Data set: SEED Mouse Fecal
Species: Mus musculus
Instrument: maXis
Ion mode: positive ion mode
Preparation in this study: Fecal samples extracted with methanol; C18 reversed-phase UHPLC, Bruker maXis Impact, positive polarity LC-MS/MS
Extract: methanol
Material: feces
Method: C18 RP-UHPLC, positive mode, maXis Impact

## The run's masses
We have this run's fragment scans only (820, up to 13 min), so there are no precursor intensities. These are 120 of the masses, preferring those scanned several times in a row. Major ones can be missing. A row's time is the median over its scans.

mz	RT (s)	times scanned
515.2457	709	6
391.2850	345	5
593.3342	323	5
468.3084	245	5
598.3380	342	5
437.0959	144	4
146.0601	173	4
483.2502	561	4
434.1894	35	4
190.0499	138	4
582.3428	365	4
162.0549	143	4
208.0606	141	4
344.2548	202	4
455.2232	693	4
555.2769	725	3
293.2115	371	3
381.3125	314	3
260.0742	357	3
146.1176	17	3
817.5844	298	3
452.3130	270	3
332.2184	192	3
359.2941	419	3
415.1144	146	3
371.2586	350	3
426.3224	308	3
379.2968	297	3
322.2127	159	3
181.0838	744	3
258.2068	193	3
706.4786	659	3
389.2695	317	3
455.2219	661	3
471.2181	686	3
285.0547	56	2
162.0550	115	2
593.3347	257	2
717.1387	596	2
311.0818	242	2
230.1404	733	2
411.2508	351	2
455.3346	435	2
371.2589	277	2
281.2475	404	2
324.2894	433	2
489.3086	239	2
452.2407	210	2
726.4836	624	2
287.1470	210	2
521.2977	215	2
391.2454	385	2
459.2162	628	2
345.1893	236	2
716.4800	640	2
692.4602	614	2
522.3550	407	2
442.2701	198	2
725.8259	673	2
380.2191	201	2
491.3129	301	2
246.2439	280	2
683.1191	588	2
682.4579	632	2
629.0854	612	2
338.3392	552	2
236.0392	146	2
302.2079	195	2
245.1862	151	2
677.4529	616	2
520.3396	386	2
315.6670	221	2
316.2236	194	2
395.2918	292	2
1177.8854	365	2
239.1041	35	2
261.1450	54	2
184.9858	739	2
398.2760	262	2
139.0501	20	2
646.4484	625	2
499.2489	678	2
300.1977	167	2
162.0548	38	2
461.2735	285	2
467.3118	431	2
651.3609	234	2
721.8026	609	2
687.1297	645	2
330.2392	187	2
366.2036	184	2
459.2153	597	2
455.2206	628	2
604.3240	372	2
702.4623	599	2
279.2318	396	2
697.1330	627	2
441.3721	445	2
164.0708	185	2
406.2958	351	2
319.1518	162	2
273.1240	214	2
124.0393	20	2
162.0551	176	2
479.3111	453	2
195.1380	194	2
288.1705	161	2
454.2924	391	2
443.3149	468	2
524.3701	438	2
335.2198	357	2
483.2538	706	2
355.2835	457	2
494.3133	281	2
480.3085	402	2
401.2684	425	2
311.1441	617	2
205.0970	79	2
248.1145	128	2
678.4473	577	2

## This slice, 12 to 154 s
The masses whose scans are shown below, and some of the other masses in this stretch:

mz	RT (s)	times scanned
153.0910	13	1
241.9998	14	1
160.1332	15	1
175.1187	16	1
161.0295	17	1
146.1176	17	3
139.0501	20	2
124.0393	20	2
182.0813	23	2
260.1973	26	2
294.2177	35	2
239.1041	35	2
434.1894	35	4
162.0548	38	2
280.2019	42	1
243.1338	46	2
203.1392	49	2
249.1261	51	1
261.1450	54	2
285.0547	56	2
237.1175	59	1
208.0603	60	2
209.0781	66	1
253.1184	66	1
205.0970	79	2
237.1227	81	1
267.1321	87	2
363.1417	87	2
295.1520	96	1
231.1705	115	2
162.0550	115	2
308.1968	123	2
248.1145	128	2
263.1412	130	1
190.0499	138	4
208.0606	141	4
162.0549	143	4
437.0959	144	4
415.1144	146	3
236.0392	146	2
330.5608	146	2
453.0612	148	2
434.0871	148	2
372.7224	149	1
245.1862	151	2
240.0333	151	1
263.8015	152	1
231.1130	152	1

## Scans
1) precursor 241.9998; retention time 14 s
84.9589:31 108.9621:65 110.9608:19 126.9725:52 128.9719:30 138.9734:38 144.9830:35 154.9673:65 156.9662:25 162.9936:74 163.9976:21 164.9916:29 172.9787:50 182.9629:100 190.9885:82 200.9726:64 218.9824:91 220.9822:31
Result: Reads as inorganic or metal-containing ion. Estimated probability 0.80.

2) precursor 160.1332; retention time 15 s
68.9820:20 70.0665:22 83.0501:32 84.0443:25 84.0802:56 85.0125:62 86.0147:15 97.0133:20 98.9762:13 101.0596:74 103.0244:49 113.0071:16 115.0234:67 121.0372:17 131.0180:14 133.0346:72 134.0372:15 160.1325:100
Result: Best ion formula, uncertain: C8H18NO2+. Some main peaks are unassigned, so the spectrum may be mixed.

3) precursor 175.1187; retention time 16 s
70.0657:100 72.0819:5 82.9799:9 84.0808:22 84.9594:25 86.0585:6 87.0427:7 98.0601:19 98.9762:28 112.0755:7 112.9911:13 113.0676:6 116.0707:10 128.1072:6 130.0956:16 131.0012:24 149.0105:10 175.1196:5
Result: Tentatively Arginine, NC(N)=NCCCC(N)C(=O)O (C6H14N4O2, [M+H]+). Estimated probability 0.64. Class: Carboxylic acids and derivatives.
Fragment ions:
- 175.1196: C6H15N4O2+ (precursor)
- 116.0707: C5H10NO2+
- 98.0601: C5H8NO+
- 84.0808: C5H10N+
- 72.0819: C4H10N+
- 70.0657: C4H8N+
Structure candidates for C6H14N4O2 [M+H]+, most likely first:
- Arginine, NC(N)=NCCCC(N)C(=O)O: 0.64
- something else: 0.36

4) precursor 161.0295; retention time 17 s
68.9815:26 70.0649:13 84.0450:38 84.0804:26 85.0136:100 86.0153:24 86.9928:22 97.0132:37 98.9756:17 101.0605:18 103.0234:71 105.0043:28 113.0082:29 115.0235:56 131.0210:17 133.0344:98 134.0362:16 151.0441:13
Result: Mass differences fit CO to 133.0344, CH2O2 to 115.0235, CH2O2 + H2O to 97.0132.

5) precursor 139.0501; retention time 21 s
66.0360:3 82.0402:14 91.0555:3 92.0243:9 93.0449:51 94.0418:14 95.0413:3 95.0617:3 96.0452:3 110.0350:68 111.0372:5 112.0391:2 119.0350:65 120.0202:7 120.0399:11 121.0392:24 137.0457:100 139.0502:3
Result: [M+H]+ of C6H6N2O2, probably Urocanic acid, O=C(O)C=Cc1cnc[nH]1.

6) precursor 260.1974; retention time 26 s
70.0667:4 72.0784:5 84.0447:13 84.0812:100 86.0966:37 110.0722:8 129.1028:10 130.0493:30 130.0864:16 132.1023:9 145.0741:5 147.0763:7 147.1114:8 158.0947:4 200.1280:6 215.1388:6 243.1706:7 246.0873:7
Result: Ion C12H26N3O3+, likely [M+H]+ of C12H25N3O3; structure open. Estimated probability 0.94. Class: Carboxylic acids and derivatives.
Fragment ions:
- 243.1706: C12H23N2O3+
- 215.1388: C10H19N2O3+
- 200.1280: C10H18NO3+
- 147.0763: C5H11N2O3+
- 132.1023: C6H14NO2+
- 130.0864: C6H12NO2+
- 130.0493: C5H8NO3+
- 129.1028: C6H13N2O+
- 110.0722: C5H8N3+
- 86.0966: C5H12N+
- 84.0812: C5H10N+
- 84.0447: C4H6NO+
Structure candidates for C12H25N3O3 [M+H]+, most likely first:
- Lysyl-Isoleucine, CCC(C)C(NC(=O)C(N)CCCCN)C(=O)O: 0.09
- isoleucyl-lysine, CCC(C)C(N)C(=O)NC(CCCCN)C(=O)O: 0.05
- H-Lys-Leu-OH, CC(C)CC(NC(=O)C(N)CCCCN)C(=O)O: 0.05
- 6-amino-2-(2-aminohexanoylamino)hexanoic acid, CCCCC(N)C(=O)NC(CCCCN)C(=O)O: 0.03
- something else: 0.78

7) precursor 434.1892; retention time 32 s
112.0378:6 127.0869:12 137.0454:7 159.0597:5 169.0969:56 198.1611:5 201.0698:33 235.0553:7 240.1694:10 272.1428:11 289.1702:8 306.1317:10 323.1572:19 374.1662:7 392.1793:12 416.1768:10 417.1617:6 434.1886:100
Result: Ion C17H32N5O4S2+, likely [M+H]+ of C17H31N5O4S2; structure open. This scan alone may not settle the call. Estimated probability 0.81.
Fragment ions:
- 434.1886: C17H32N5O4S2+ (precursor)
- 417.1617: C17H29N4O4S2+
- 416.1768: C17H30N5O3S2+
- 392.1793: C15H30N5O3S2+
- 374.1662: C15H28N5O2S2+
- 323.1572: C12H27N4O2S2+
- 306.1317: C12H24N3O2S2+
- 289.1702: C12H25N4O2S+
- 272.1428: C12H22N3O2S+
- 240.1694: C12H22N3O2+
- 198.1611: C10H20N3O+
- 169.0969: C8H13N2O2+
- 159.0597: C6H11N2OS+
- 127.0869: C6H11N2O+

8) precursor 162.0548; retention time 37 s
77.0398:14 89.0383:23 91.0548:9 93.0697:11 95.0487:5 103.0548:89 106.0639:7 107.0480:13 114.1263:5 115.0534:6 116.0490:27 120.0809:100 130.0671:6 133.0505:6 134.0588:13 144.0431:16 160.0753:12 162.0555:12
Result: The ion is C9H8NO2+. This scan alone may not settle the call.

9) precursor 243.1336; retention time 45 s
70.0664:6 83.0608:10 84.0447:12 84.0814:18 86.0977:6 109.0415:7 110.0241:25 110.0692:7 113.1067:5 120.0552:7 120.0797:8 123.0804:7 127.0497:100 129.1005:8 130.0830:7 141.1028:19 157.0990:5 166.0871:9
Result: Best ion formula, uncertain: C11H19N2O4+. Estimated probability 0.66.
Fragment ions:
- 166.0871: C9H12NO2+
- 141.1028: C7H13N2O+
- 127.0497: C5H7N2O2+
- 123.0804: C8H11O+
- 113.1067: C6H13N2+
- 110.0241: C5H4NO2+
- 84.0814: C5H10N+
- 84.0447: C4H6NO+
- 83.0608: C4H7N2+

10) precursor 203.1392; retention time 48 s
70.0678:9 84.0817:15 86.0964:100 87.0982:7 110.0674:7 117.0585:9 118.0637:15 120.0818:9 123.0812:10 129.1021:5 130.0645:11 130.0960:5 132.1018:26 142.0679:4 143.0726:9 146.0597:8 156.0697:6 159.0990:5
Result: The ion is C9H19N2O3+. Estimated probability 0.98. Class: Carboxylic acids and derivatives. This scan alone may not settle the call.
Fragment ions:
- 132.1018: C6H14NO2+
- 129.1021: C6H13N2O+
- 123.0812: C8H11O+
- 120.0818: C8H10N+
- 86.0964: C5H12N+
- 84.0817: C5H10N+
Structure candidates for C9H18N2O3 [M+H]+, most likely first:
- Ala-Ile, CCC(C)C(NC(=O)C(C)N)C(=O)O: 0.11
- Ala-Leu, CC(C)CC(NC(=O)C(C)N)C(=O)O: 0.06
- something else: 0.83

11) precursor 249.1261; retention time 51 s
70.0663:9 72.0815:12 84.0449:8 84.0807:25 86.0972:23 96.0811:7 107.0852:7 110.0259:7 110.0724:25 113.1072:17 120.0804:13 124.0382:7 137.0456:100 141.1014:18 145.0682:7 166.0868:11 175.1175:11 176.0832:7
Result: Fragments with one fitting formula: 113.1072 C6H13N2+, 107.0852 C8H11+, 96.0811 C6H10N+, 86.0972 C5H12N+, 84.0807 C5H10N+, 84.0449 C4H6NO+, 72.0815 C4H10N+.

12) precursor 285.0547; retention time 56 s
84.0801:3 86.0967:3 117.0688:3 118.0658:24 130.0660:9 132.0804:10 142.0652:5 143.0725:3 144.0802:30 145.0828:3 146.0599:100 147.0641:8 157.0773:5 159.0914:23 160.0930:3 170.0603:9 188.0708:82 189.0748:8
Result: [M+H]+ of C11H12N2O5S, probably 3-(1H-indol-3-yl)-2-(sulfoamino)propanoic acid, O=C(O)C(Cc1c[nH]c2ccccc12)NS(=O)(=O)O. Estimated probability 0.73.
Fragment ions:
- 188.0708: C11H10NO2+
- 159.0914: C10H11N2+ tryptophan immonium
- 146.0599: C9H8NO+
- 144.0802: C10H10N+
- 142.0652: C10H8N+
- 132.0804: C9H10N+
- 130.0660: C9H8N+ indolylmethyl (quinolinium)
- 118.0658: C8H8N+
Structure candidates for C11H12N2O5S [M+H]+, most likely first:
- 3-(1H-indol-3-yl)-2-(sulfoamino)propanoic acid, O=C(O)C(Cc1c[nH]c2ccccc12)NS(=O)(=O)O: 0.73
- something else: 0.27

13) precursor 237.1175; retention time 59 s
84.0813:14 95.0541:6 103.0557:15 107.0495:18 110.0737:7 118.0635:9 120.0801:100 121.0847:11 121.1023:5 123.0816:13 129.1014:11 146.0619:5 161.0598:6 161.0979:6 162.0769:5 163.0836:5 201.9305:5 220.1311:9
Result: Fragments with one fitting formula: 121.1023 C9H13+, 84.0813 C5H10N+.

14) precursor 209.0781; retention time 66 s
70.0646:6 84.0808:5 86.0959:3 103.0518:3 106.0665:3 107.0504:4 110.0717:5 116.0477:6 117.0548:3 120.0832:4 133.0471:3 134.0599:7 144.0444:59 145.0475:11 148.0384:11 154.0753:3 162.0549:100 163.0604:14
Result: Fragments with one fitting formula: 70.0646 C4H8N+.

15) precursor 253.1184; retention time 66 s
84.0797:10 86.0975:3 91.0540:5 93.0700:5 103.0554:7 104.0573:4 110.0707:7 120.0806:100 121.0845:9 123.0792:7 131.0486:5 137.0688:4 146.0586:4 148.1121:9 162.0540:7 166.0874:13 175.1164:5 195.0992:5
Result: Tentatively Ser-phe, NC(CO)C(=O)NC(Cc1ccccc1)C(=O)O or a related isomer (C12H16N2O4, [M+H]+). Estimated probability 0.64. Class: Carboxylic acids and derivatives.
Fragment ions:
- 166.0874: C9H12NO2+
- 162.0540: C9H8NO2+
- 148.1121: C10H14N+
- 131.0486: C9H7O+
- 120.0806: C8H10N+
- 103.0554: C8H7+
- 93.0700: C7H9+
- 91.0540: C7H7+
Structure candidates for C12H16N2O4 [M+H]+, most likely first:
- Ser-phe, NC(CO)C(=O)NC(Cc1ccccc1)C(=O)O: 0.38
- H-Phe-Ser-OH, NC(Cc1ccccc1)C(=O)NC(CO)C(=O)O: 0.03
- something else: 0.59

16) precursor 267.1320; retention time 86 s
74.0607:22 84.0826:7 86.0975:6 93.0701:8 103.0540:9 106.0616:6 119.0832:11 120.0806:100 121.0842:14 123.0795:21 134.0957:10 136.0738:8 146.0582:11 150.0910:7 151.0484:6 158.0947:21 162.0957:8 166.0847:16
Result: Best ion formula, uncertain: C11H20N2NaO4+. The call may need more than this one scan. Estimated probability 0.59.
Fragment ions:
- 166.0847: C7H13NNaO2+
- 158.0947: C9H13NNa+
- 151.0484: C5H8N2NaO2+
- 150.0910: C9H12NO+
- 146.0582: C7H9NNaO+
- 136.0738: C6H11NNaO+
- 134.0957: C9H12N+
- 123.0795: C8H11O+
- 120.0806: C8H10N+
- 103.0540: C8H7+
- 93.0701: C7H9+
- 86.0975: C5H12N+
- 74.0607: C3H8NO+

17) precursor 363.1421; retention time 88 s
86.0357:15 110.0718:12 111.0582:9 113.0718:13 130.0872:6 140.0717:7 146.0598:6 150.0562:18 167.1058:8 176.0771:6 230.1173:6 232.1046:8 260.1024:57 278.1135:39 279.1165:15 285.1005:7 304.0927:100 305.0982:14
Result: Fragments with one fitting formula: 140.0717 C7H10NO2+, 130.0872 C6H12NO2+, 113.0718 C5H9N2O+.

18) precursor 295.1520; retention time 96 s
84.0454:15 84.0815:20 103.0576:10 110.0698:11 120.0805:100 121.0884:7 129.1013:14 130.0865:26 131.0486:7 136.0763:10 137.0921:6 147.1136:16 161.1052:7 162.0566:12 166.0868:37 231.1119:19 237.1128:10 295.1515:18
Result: Best ion formula, uncertain: C11H23N2O7+. The call may need more than this one scan. Estimated probability 0.64.
Fragment ions:
- 295.1515: C11H23N2O7+ (precursor)
- 166.0868: C9H12NO2+
- 147.1136: C6H15N2O2+
- 137.0921: C4H13N2O3+
- 136.0763: C8H10NO+
- 131.0486: C9H7O+
- 130.0865: C6H12NO2+
- 129.1013: C6H13N2O+
- 120.0805: C8H10N+
- 84.0815: C5H10N+
- 84.0454: C4H6NO+

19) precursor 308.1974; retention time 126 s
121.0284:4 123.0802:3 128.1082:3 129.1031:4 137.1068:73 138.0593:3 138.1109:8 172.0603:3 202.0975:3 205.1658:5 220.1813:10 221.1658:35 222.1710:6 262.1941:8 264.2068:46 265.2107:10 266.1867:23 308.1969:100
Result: Ion C16H26N3O3+, likely [M+H]+ of C16H25N3O3; structure open. This scan alone may not settle the call. Estimated probability 0.72.
Fragment ions:
- 308.1969: C16H26N3O3+ (precursor)
- 266.1867: C14H24N3O2+
- 264.2068: C15H26N3O+
- 221.1658: C13H21N2O+
- 220.1813: C13H22N3+
- 137.1068: C8H13N2+
- 129.1031: C6H13N2O+
- 123.0802: C8H11O+
- 121.0284: C7H5O2+

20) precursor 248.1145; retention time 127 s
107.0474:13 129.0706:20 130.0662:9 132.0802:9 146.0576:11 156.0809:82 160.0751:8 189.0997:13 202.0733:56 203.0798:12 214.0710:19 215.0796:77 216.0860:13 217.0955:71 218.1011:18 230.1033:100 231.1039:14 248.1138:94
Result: Ion C11H14N5O2+, likely [M+H]+ of C11H13N5O2; structure open. Estimated probability 0.84.
Fragment ions:
- 248.1138: C11H14N5O2+ (precursor)
- 230.1033: C11H12N5O+
- 217.0955: C10H11N5O+•
- 215.0796: C10H9N5O+•
- 203.0798: C9H9N5O+•
- 202.0733: C9H8N5O+
- 132.0802: C9H10N+
- 130.0662: C9H8N+
- 107.0474: C5H5N3+•
Structure candidates for C11H13N5O2 [M+H]+, most likely first:
- CC(CO)c1cn2c3nc[nH]c3c(=O)n(C)c2n1 (in silico): 0.14
- something else: 0.86

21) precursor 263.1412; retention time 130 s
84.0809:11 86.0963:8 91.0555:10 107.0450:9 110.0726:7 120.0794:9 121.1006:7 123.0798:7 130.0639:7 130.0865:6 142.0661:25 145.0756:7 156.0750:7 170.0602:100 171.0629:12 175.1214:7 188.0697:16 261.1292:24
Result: Best ion formula, uncertain: C11H23N2O3S+. The call may need more than this one scan. Some main peaks are unassigned, so the spectrum may be mixed.

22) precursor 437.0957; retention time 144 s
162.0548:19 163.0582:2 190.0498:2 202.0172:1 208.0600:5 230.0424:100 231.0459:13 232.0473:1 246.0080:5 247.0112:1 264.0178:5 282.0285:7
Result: Best ion formula, uncertain: C20H18N2NaO8+. Estimated probability 0.87.
Fragment ions:
- 230.0424: C10H9NNaO4+
- 208.0600: C10H10NO4+
- 162.0548: C9H8NO2+

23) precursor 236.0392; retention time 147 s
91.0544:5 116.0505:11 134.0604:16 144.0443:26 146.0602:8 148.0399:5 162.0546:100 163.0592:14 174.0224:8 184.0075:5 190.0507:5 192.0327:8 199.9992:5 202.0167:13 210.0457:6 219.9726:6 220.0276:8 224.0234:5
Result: Candidate ion formulas, none certain: C11H10NO3S+, score 0.38. Fragments with one fitting formula: 116.0505 C8H6N+, 91.0544 C7H7+.

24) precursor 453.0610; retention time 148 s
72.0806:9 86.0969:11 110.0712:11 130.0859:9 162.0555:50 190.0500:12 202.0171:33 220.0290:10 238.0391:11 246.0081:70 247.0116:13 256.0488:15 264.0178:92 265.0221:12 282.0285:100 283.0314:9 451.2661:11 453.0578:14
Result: Candidate ion formulas, none certain: C18H17N2O10S+, score 0.09. Fragments with one fitting formula: 86.0969 C5H12N+, 72.0806 C4H10N+.

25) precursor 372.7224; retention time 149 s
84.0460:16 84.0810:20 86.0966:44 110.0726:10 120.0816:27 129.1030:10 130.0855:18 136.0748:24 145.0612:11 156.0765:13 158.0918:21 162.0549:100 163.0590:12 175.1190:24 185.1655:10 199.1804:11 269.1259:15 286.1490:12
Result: Fragments with one fitting formula: 158.0918 C6H12N3O2+, 156.0765 C6H10N3O2+, 129.1030 C6H13N2O+, 120.0816 C8H10N+, 86.0966 C5H12N+, 84.0810 C5H10N+.

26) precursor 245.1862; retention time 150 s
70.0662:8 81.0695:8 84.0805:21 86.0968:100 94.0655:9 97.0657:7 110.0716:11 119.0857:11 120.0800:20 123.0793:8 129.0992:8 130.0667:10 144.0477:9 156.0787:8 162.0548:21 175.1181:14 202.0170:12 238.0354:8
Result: Ion C12H25N2O3+, likely [M+H]+ of C12H24N2O3; structure open. Estimated probability 0.71. Class: Carboxylic acids and derivatives.
Fragment ions:
- 120.0800: C8H10N+
- 119.0857: C9H11+
- 97.0657: C6H9O+
- 94.0655: C6H8N+
- 86.0968: C5H12N+
- 84.0805: C5H10N+
- 81.0695: C6H9+
- 70.0662: C4H8N+

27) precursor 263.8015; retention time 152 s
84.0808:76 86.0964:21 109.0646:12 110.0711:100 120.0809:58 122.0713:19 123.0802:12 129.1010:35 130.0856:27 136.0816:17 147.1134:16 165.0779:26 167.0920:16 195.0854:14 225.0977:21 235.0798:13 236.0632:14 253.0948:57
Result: No confident match or formula.

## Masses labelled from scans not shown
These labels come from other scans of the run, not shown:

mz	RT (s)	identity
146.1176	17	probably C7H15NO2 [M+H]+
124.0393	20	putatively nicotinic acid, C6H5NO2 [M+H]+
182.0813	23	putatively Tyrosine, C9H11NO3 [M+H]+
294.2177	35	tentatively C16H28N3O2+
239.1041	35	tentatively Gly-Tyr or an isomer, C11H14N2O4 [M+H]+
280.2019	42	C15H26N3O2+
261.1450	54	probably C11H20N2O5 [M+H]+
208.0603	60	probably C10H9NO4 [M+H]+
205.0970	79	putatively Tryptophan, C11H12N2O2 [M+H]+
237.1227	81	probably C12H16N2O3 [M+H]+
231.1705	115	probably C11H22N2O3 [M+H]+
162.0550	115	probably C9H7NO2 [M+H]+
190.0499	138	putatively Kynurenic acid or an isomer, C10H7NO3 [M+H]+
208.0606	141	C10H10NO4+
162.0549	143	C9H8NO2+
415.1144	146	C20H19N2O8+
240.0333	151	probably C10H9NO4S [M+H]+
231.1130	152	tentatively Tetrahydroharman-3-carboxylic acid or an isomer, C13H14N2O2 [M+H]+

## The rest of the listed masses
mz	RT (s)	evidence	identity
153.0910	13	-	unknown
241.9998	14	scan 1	probably an inorganic or metal-containing ion
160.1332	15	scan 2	tentatively C8H18NO2+ (the spectrum may be mixed)
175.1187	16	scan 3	tentatively Arginine, C6H14N4O2 [M+H]+
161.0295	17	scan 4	unknown
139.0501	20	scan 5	likely Urocanic acid, C6H6N2O2 [M+H]+
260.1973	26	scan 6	probably C12H25N3O3 [M+H]+
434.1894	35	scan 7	probably C17H31N5O4S2 [M+H]+
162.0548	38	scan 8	probably C9H8NO2+
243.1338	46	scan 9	tentatively C11H19N2O4+
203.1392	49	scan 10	probably C9H19N2O3+
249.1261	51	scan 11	unknown
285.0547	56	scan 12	likely 3-(1H-indol-3-yl)-2-(sulfoamino)propanoic acid, C11H12N2O5S [M+H]+
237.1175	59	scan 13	unknown
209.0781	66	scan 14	unknown
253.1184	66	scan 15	tentatively Ser-phe or an isomer, C12H16N2O4 [M+H]+
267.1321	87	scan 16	tentatively C11H20N2NaO4+
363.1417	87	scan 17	unknown
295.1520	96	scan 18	tentatively C11H23N2O7+
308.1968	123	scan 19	probably C16H25N3O3 [M+H]+
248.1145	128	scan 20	probably C11H13N5O2 [M+H]+
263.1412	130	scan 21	tentatively C11H23N2O3S+ (the spectrum may be mixed)
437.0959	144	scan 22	tentatively C20H18N2NaO8+
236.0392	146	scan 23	unknown
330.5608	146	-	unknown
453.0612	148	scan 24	unknown
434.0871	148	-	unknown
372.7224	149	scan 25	unknown
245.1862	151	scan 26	probably C12H24N2O3 [M+H]+
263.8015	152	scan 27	unknown